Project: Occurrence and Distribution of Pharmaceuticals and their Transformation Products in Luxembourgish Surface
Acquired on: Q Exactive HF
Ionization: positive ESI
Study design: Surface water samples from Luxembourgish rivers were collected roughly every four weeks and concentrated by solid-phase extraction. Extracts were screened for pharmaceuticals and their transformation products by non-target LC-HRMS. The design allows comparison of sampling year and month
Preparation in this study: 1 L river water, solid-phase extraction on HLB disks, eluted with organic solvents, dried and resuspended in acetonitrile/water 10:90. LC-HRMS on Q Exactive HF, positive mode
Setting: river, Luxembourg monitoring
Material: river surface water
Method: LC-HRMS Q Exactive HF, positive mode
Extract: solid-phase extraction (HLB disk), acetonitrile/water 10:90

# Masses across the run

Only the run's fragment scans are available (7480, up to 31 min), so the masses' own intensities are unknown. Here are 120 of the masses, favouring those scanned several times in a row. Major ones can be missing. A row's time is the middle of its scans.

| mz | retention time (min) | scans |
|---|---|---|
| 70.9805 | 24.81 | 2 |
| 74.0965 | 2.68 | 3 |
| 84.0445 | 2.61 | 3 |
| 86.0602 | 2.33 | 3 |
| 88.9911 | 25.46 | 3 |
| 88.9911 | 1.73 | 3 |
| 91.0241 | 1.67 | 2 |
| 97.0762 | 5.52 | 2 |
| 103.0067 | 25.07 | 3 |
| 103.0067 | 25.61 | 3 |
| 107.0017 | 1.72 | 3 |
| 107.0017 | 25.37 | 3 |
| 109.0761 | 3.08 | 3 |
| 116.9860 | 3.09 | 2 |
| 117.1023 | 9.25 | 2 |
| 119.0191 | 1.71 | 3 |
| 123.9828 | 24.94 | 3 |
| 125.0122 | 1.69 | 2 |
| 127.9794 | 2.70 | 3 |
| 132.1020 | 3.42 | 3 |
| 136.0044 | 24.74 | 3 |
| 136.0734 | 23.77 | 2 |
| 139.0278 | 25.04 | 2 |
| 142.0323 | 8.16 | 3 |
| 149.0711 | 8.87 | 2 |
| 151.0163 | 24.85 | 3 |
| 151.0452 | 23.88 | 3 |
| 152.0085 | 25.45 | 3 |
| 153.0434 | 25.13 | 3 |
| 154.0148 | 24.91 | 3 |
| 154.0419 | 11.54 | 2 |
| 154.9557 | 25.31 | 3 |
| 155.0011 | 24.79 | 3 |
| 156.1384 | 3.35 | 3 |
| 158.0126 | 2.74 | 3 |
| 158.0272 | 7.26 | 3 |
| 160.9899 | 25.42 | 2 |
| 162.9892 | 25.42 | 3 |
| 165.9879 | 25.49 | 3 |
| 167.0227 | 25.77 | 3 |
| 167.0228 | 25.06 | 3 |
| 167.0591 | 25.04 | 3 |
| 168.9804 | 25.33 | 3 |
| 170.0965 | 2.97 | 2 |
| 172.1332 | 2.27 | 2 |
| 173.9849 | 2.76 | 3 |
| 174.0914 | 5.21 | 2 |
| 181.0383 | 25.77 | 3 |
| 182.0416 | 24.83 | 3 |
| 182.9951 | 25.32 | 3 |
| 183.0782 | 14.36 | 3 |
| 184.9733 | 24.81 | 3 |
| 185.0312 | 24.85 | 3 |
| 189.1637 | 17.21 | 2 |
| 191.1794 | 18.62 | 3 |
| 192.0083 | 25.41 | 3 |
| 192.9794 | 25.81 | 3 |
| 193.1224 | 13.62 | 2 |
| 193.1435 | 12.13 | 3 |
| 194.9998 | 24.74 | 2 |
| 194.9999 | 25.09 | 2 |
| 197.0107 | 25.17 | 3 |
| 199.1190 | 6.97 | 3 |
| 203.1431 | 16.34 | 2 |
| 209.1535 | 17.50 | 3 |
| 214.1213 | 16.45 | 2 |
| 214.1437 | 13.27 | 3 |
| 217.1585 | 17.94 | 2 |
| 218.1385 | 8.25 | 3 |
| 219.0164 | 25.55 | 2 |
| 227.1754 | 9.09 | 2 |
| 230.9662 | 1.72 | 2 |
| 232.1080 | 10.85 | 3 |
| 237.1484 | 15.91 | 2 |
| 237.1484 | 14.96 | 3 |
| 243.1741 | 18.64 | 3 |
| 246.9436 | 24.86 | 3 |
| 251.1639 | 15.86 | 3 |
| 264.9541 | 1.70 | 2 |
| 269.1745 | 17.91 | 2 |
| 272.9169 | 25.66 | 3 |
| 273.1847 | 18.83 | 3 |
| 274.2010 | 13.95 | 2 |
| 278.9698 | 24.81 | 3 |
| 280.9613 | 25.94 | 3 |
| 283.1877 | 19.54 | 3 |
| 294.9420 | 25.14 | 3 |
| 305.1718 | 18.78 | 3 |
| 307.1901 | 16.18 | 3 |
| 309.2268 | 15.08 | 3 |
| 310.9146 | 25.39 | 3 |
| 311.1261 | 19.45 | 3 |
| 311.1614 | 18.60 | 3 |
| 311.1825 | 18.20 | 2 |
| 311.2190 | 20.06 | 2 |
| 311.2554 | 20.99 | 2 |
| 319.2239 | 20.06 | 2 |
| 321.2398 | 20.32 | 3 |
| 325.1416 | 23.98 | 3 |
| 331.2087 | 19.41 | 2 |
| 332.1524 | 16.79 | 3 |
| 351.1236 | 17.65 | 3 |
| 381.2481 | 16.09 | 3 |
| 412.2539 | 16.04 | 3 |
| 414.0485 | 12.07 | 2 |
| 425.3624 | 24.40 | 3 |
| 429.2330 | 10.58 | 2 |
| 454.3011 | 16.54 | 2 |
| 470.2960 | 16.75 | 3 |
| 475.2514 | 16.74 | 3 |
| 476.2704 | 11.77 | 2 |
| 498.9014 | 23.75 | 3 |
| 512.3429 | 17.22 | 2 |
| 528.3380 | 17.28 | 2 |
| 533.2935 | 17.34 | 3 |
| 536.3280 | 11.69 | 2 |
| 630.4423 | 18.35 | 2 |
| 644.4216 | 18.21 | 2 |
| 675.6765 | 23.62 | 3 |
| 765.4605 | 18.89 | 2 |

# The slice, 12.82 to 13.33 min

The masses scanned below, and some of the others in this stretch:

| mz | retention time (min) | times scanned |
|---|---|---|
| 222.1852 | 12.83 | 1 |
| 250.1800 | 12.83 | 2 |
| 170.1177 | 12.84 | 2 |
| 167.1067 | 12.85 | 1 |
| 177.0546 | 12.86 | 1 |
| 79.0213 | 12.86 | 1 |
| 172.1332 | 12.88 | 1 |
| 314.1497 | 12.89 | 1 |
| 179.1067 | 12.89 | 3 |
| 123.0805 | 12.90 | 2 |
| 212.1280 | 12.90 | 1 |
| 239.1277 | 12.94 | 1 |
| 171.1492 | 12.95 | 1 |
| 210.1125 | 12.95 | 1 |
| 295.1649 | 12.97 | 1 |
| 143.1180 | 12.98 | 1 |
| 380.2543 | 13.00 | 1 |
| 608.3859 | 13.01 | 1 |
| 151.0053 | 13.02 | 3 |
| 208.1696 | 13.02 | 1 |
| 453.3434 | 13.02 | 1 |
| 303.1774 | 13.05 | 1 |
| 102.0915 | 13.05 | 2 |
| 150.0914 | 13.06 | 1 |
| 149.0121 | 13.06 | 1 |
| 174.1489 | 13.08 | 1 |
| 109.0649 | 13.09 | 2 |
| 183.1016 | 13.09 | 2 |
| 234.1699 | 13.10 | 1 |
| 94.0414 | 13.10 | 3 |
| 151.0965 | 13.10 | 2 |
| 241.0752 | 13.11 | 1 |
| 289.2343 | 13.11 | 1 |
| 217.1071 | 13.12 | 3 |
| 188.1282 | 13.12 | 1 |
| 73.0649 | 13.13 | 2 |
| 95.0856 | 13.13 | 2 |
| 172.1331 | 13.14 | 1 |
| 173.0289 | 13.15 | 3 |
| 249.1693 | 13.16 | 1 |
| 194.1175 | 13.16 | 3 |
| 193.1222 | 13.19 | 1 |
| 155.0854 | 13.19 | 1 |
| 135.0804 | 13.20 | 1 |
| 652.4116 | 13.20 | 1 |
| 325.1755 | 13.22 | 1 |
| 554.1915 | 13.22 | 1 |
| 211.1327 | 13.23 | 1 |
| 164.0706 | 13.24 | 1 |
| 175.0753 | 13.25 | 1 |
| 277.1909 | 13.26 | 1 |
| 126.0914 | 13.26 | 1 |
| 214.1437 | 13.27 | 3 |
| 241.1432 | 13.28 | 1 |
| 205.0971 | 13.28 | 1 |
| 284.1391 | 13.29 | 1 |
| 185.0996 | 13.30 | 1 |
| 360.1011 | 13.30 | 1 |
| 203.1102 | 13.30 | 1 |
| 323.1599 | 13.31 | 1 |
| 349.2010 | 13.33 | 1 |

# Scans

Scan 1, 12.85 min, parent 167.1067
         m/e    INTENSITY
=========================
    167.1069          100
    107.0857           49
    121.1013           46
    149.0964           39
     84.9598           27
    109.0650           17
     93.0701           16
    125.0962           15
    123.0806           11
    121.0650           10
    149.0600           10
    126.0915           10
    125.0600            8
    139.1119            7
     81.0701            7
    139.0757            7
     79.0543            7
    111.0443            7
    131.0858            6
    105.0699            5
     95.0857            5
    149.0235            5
Ion formula C10H15O2+; adduct and structure open. Confidence 1.00.
Peak formulas, by exact mass: 79.0543: C6H7+; 81.0701: C6H9+; 93.0701: C7H9+; 95.0857: C7H11+; 105.0699: C8H9+; 107.0857: C8H11+; 109.0650: C7H9O+; 111.0443: C6H7O2+; 121.0650: C8H9O+; 121.1013: C9H13+; 123.0806: C8H11O+; 125.0600: C7H9O2+; 125.0962: C8H13O+; 131.0858: C10H11+; 139.0757: C8H11O2+; 139.1119: C9H15O+; 149.0964: C10H13O+; 167.1069: precursor

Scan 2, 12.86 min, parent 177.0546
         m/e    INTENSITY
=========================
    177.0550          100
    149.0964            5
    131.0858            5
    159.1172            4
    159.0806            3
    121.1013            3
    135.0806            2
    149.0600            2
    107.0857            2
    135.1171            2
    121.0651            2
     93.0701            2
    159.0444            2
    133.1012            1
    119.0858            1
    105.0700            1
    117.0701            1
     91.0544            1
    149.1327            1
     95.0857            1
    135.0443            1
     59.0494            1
Ion formula probably C10H9O3+.

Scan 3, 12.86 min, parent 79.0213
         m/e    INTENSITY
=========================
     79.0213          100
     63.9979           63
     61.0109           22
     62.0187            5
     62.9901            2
Best structure, with high confidence: Dimethyl sulfoxide, C[S+](C)[O-] (C2H6OS, [M+H]+). Confidence 0.90.
Peak formulas, by exact mass: 61.0109: C2H5S+; 79.0213: precursor
Candidates for C2H6OS [M+H]+, with the chance of each: Dimethyl sulfoxide, C[S+](C)[O-], p=0.90; other, p=0.10

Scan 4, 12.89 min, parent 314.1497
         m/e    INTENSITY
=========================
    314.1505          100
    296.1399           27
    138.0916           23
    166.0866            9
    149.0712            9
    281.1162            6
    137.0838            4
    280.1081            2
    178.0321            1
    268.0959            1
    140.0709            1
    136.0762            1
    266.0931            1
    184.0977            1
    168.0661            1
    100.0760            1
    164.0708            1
C17H20N3O3+; most likely C17H19N3O3 as [M+H]+. No structure assigned. Confidence 0.95.
Peak formulas, by exact mass: 137.0838: C8H11NO+•; 138.0916: C8H12NO+; 140.0709: C7H10NO2+; 149.0712: C8H9N2O+; 166.0866: C9H12NO2+; 268.0959: C16H14NO3+; 280.1081: C16H14N3O2+; 281.1162: C16H15N3O2+•; 296.1399: C17H18N3O2+; 314.1505: precursor

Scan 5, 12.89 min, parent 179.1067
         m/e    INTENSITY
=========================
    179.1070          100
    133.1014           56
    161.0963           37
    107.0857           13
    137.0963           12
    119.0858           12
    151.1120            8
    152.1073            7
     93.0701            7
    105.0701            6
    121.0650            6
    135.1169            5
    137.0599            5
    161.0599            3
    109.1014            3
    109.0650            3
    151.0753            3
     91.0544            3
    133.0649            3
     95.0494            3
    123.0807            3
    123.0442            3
Ion formula C11H15O2+; adduct and structure open. Confidence 1.00.
Peak formulas, by exact mass: 91.0544: C7H7+; 93.0701: C7H9+; 95.0494: C6H7O+; 105.0701: C8H9+; 107.0857: C8H11+; 109.0650: C7H9O+; 109.1014: C8H13+; 119.0858: C9H11+; 121.0650: C8H9O+; 123.0442: C7H7O2+; 123.0807: C8H11O+; 133.0649: C9H9O+; 133.1014: C10H13+; 135.1169: C10H15+; 137.0599: C8H9O2+; 137.0963: C9H13O+; 151.0753: C9H11O2+; 151.1120: C10H15O+; 161.0963: C11H13O+; 179.1070: precursor

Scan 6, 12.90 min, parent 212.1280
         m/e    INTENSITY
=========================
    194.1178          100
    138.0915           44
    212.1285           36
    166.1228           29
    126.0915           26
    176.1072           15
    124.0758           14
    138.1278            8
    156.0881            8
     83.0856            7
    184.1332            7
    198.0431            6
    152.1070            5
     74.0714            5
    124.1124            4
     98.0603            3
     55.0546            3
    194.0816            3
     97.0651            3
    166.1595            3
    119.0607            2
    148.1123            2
Ion formula C11H18NO3+; adduct and structure open. Another ion of the same compound would help confirm this. Confidence 0.93.
Peak formulas, by exact mass: 83.0856: C6H11+; 152.1070: C9H14NO+; 166.1228: C10H16NO+; 176.1072: C11H14NO+; 184.1332: C10H18NO2+; 194.1178: C11H16NO2+; 212.1285: precursor

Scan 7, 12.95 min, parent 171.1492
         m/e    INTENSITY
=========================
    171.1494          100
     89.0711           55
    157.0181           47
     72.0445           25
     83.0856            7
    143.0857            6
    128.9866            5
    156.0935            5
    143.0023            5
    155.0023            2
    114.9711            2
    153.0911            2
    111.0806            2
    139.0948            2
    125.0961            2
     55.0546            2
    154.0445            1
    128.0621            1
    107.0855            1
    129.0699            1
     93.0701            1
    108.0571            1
Tentatively 3-Cyclohexyl-1,1-dimethylurea, CN(C)C(=O)NC1CCCCC1 (C9H18N2O, [M+H]+). Confidence 0.52.
Peak formulas, by exact mass: 72.0445: C3H6NO+; 83.0856: C6H11+; 89.0711: C3H9N2O+; 171.1494: precursor
Candidates for C9H18N2O [M+H]+, with the chance of each: 3-Cyclohexyl-1,1-dimethylurea, CN(C)C(=O)NC1CCCCC1, p=0.52; other, p=0.48

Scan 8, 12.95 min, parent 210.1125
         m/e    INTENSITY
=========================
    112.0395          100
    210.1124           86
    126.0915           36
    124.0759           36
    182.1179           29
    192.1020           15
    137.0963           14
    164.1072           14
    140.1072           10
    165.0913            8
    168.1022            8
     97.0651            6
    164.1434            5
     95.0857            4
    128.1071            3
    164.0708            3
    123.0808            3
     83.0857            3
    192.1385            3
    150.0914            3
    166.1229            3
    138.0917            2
Ion formula C11H16NO3+; adduct and structure open. Confidence 0.98.
Peak formulas, by exact mass: 97.0651: C6H9O+; 112.0395: C5H6NO2+; 124.0759: C7H10NO+; 126.0915: C7H12NO+; 137.0963: C9H13O+; 140.1072: C8H14NO+; 164.1072: C10H14NO+; 165.0913: C10H13O2+; 168.1022: C9H14NO2+; 182.1179: C10H16NO2+; 192.1020: C11H14NO2+; 210.1124: precursor

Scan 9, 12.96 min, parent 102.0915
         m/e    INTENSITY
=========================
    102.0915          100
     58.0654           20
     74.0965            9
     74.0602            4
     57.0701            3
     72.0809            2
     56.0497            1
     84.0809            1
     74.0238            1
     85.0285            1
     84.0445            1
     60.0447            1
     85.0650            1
Ion formula C5H12NO+; adduct and structure open. Confidence 1.00.
Peak formulas, by exact mass: 56.0497: C3H6N+; 57.0701: C4H9+; 58.0654: C3H8N+; 72.0809: C4H10N+; 74.0602: C3H8NO+; 74.0965: C4H12N+; 84.0809: C5H10N+; 102.0915: precursor

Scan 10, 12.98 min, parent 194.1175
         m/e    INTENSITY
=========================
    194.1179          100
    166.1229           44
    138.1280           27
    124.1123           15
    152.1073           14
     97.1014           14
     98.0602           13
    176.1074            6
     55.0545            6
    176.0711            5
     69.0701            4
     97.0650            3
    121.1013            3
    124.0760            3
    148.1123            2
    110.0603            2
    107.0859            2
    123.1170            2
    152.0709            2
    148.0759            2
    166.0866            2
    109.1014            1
Ion formula C11H16NO2+; adduct and structure open. Confidence 0.92.
Peak formulas, by exact mass: 55.0545: C4H7+; 69.0701: C5H9+; 97.0650: C6H9O+; 97.1014: C7H13+; 98.0602: C5H8NO+; 107.0859: C8H11+; 110.0603: C6H8NO+; 121.1013: C9H13+; 123.1170: C9H15+; 124.0760: C7H10NO+; 124.1123: C8H14N+; 138.1280: C9H16N+; 148.1123: C10H14N+; 152.0709: C8H10NO2+; 152.1073: C9H14NO+; 166.1229: C10H16NO+; 176.1074: C11H14NO+; 194.1179: precursor

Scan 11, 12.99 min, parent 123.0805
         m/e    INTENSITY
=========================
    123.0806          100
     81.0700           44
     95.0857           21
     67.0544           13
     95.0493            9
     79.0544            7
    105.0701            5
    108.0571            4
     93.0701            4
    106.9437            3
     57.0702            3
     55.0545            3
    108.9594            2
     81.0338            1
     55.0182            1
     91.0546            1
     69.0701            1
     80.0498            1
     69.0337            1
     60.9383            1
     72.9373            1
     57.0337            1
Ion formula C8H11O+; adduct and structure open. Confidence 1.00. Likely class: Phenols.
Peak formulas, by exact mass: 55.0545: C4H7+; 57.0702: C4H9+; 67.0544: C5H7+; 79.0544: C6H7+; 81.0700: C6H9+; 93.0701: C7H9+; 95.0493: C6H7O+; 95.0857: C7H11+; 105.0701: C8H9+; 123.0806: precursor

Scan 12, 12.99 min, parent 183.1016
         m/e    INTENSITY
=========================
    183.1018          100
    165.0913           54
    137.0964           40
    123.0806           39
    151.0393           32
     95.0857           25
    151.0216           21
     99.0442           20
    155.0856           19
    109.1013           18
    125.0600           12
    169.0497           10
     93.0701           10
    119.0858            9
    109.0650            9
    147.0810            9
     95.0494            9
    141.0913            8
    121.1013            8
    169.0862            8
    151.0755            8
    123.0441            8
Ion formula C10H15O3+; adduct and structure open. Confidence 1.00.
Peak formulas, by exact mass: 93.0701: C7H9+; 95.0494: C6H7O+; 95.0857: C7H11+; 99.0442: C5H7O2+; 109.0650: C7H9O+; 109.1013: C8H13+; 119.0858: C9H11+; 121.1013: C9H13+; 123.0441: C7H7O2+; 123.0806: C8H11O+; 125.0600: C7H9O2+; 137.0964: C9H13O+; 141.0913: C8H13O2+; 147.0810: C10H11O+; 151.0755: C9H11O2+; 165.0913: C10H13O2+; 169.0862: C9H13O3+; 183.1018: precursor

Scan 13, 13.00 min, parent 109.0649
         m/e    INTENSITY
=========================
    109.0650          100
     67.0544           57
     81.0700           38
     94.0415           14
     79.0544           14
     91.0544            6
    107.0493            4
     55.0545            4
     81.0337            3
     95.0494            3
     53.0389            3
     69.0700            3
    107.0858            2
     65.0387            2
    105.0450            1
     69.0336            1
Ion formula C7H9O+; adduct and structure open. Confidence 1.00.
Peak formulas, by exact mass: 53.0389: C4H5+; 55.0545: C4H7+; 67.0544: C5H7+; 79.0544: C6H7+; 81.0337: C5H5O+; 81.0700: C6H9+; 91.0544: C7H7+; 94.0415: C6H6O+•; 95.0494: C6H7O+; 109.0650: precursor

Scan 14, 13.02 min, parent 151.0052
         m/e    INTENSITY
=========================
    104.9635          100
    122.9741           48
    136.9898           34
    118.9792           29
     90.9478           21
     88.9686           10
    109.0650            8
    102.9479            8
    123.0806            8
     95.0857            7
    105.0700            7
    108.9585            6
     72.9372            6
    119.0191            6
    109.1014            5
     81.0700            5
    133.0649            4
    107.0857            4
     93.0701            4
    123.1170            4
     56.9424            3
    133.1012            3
Reads as inorganic or metal-containing ion. Confidence 0.80.

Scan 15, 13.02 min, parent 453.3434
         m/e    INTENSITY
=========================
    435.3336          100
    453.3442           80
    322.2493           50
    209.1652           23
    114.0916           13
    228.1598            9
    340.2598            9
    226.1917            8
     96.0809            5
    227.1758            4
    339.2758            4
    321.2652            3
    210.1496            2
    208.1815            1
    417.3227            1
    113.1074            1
Tentatively O=C1CCCCCNC(=O)CCCCCNC(=O)CCCCCNC(=O)CCCCCN1 (C24H44N4O4, [M+H]+). Confidence 0.64.
Peak formulas, by exact mass: 96.0809: C6H10N+; 114.0916: C6H12NO+; 209.1652: C12H21N2O+; 226.1917: C12H24N3O+; 227.1758: C12H23N2O2+; 228.1598: C12H22NO3+; 322.2493: C18H32N3O2+; 339.2758: C18H35N4O2+; 340.2598: C18H34N3O3+; 435.3336: C24H43N4O3+; 453.3442: precursor
Candidates for C24H44N4O4 [M+H]+, with the chance of each: O=C1CCCCCNC(=O)CCCCCNC(=O)CCCCCNC(=O)CCCCCN1, p=0.64; other, p=0.36

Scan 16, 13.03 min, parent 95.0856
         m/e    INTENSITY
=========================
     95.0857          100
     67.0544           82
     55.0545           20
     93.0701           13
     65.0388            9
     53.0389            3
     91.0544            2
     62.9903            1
Ion formula C7H11+; adduct and structure open. Confidence 1.00.
Peak formulas, by exact mass: 55.0545: C4H7+; 65.0388: C5H5+; 67.0544: C5H7+; 95.0857: precursor

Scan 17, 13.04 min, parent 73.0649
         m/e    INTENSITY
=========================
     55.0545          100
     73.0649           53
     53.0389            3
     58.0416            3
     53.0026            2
C4H9O+; most likely C4H8O as [M+H]+. No structure assigned. Confidence 0.95. Likely class: Organooxygen compounds.
Peak formulas, by exact mass: 55.0545: C4H7+; 73.0649: precursor
Candidates for C4H8O [M+H]+, with the chance of each: Butanone, CCC(C)=O, p=0.47; 2-methylpropanal, CC(C)C=O, p=0.11; other, p=0.42

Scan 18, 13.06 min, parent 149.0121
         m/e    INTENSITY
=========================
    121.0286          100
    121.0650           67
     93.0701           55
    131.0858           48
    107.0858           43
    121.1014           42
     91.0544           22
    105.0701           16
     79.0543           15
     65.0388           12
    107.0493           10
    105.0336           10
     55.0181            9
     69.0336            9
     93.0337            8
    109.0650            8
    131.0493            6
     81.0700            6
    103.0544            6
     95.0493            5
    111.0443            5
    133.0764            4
Small ions: 69.0336 C4H5O+, 55.0181 C3H3O+. No formula scored well. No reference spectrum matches.

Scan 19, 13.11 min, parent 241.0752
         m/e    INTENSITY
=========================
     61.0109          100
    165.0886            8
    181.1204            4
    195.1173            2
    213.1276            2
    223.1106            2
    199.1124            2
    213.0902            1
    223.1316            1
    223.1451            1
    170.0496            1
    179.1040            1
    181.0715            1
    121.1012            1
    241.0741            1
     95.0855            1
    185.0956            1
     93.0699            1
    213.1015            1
Losses from the precursor: C6H12O6 to 61.0109. Formula candidates: C9H13N4O2S+, score 0.23. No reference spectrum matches.

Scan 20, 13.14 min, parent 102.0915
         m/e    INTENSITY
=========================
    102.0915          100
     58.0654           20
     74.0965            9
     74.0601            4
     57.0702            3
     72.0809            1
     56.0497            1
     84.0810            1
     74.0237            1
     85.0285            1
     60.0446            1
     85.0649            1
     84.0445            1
Ion formula C5H12NO+; adduct and structure open. Confidence 1.00.
Peak formulas, by exact mass: 56.0497: C3H6N+; 57.0702: C4H9+; 58.0654: C3H8N+; 72.0809: C4H10N+; 74.0601: C3H8NO+; 74.0965: C4H12N+; 84.0810: C5H10N+; 102.0915: precursor

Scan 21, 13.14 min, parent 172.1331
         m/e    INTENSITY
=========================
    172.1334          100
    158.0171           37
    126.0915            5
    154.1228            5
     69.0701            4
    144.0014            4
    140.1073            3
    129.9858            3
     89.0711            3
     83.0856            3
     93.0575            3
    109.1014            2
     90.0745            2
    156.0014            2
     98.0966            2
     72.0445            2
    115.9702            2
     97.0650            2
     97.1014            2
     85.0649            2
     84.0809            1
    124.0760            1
C9H18NO2+; most likely C9H17NO2 as [M+H]+. No structure assigned.

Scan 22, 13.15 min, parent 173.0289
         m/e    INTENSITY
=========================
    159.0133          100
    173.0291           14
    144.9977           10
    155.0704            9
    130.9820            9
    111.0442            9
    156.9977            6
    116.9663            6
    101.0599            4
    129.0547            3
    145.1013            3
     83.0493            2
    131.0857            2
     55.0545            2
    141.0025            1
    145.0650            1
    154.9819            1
No formula scored well. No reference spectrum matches.

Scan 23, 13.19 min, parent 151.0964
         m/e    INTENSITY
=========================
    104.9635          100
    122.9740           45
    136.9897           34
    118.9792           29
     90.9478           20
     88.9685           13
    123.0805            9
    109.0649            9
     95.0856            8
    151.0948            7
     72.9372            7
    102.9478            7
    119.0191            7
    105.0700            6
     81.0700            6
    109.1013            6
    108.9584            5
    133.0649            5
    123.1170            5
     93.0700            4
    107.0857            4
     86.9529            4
C6H15O4+; most likely C6H14O4 as [M+H]+. No structure assigned. Much of the strong signal is not assigned to this ion.

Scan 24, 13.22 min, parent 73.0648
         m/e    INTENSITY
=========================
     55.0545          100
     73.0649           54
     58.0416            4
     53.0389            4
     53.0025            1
C4H9O+; most likely C4H8O as [M+H]+. No structure assigned. Confidence 0.95. Likely class: Organooxygen compounds.
Peak formulas, by exact mass: 55.0545: C4H7+; 73.0649: precursor
Candidates for C4H8O [M+H]+, with the chance of each: Butanone, CCC(C)=O, p=0.47; 2-methylpropanal, CC(C)C=O, p=0.11; other, p=0.42

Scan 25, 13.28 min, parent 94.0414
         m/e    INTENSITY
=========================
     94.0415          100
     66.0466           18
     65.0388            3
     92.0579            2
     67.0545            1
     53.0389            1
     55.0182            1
Losses from the precursor: CO to 66.0466. Small ions: 65.0388 C5H5+, 53.0389 C4H5+. No formula scored well. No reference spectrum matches.

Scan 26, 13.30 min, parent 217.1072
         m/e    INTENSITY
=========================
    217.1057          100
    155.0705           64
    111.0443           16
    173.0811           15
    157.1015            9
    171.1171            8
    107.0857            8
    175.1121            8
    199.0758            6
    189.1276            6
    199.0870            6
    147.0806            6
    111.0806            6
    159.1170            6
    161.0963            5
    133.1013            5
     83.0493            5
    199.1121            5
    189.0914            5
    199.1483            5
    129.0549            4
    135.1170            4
Formula candidates: C10H17O5+, score 0.78. Top candidate: [M+H]+ of C10H16O5. Assuming C10H17O5+: peaks explained: 173.0811 C8H13O4+, 155.0705 C8H11O3+, 129.0549 C6H9O3+, 111.0806 C7H11O+, 111.0443 C6H7O2+, 107.0857 C8H11+, 83.0493 C5H7O+. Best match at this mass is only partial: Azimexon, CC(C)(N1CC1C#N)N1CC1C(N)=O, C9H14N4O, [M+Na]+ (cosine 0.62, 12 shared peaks).

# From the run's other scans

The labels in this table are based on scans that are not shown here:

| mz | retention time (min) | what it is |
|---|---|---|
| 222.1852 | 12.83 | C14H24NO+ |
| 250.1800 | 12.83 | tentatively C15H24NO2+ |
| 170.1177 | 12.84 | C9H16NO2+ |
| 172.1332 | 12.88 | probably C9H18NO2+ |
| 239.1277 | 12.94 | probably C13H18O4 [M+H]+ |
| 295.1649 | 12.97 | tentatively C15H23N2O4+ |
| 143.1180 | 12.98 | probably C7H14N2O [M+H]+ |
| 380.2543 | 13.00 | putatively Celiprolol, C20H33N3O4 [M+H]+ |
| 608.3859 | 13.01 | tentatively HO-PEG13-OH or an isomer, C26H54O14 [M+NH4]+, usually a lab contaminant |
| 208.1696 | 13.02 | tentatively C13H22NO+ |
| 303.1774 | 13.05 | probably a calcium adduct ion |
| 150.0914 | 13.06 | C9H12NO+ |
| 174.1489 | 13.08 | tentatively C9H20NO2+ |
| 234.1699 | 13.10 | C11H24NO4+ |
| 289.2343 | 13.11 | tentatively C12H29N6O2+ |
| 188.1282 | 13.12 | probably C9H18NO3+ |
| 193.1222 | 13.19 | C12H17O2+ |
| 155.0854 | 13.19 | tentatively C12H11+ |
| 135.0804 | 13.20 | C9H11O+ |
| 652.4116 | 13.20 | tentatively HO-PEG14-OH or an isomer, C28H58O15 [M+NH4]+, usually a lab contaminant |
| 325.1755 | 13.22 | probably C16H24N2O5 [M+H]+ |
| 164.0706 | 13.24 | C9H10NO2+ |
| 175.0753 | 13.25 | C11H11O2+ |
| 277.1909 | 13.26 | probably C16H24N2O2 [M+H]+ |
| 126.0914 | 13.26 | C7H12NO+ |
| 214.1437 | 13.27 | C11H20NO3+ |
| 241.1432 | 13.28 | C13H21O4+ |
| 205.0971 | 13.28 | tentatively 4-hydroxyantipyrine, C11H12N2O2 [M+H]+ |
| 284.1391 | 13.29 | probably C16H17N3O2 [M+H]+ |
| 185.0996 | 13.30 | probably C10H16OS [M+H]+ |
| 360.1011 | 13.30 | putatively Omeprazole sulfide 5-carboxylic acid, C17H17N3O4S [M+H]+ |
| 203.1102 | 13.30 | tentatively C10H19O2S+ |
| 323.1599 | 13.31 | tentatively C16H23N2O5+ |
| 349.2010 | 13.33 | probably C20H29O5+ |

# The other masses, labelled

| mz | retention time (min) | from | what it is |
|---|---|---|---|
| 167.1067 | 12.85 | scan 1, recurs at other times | C10H15O2+ (perhaps background, or a peak's tail) |
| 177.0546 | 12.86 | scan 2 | tentatively C10H9O3+ |
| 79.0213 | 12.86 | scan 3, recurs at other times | Dimethyl sulfoxide, C2H6OS [M+H]+, usually a lab contaminant (perhaps background, or a peak's tail) |
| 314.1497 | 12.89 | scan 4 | probably C17H19N3O3 [M+H]+ |
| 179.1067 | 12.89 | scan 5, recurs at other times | C11H15O2+ (perhaps background, or a peak's tail) |
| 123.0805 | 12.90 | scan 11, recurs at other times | C8H11O+ (perhaps background, or a peak's tail) |
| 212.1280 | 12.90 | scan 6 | probably C11H18NO3+ |
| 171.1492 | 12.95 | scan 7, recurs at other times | tentatively 3-Cyclohexyl-1,1-dimethylurea, C9H18N2O [M+H]+ (perhaps background, or a peak's tail) |
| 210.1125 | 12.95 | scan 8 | C11H16NO3+ |
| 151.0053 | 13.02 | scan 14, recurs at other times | probably an inorganic or metal-containing ion (perhaps background, or a peak's tail) |
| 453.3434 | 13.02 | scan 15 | tentatively O=C1CCCCCNC(=O)CCCCCNC(=O)CCCCCNC(=O)CCCCCN1, C24H44N4O4 [M+H]+, usually a lab contaminant |
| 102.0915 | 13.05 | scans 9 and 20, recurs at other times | C5H12NO+ (perhaps background, or a peak's tail) |
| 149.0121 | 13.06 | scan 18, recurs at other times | not assigned (perhaps background, or a peak's tail) |
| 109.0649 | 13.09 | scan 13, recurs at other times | C7H9O+ (perhaps background, or a peak's tail) |
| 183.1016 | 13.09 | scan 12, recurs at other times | C10H15O3+ (perhaps background, or a peak's tail) |
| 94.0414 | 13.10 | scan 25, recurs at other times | not assigned (perhaps background, or a peak's tail) |
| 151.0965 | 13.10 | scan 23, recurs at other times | probably C6H14O4 [M+H]+ (the spectrum may be mixed) (perhaps background, or a peak's tail) |
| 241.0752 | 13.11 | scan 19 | not assigned |
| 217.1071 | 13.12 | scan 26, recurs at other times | not assigned (perhaps background, or a peak's tail) |
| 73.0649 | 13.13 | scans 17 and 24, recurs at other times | probably C4H8O [M+H]+ (perhaps background, or a peak's tail) |
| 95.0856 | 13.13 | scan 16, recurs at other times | C7H11+ (perhaps background, or a peak's tail) |
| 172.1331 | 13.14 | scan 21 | probably C9H17NO2 [M+H]+ |
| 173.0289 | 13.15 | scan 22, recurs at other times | not assigned (perhaps background, or a peak's tail) |
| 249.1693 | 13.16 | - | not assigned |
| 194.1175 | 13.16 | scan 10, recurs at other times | C11H16NO2+ (perhaps background, or a peak's tail) |
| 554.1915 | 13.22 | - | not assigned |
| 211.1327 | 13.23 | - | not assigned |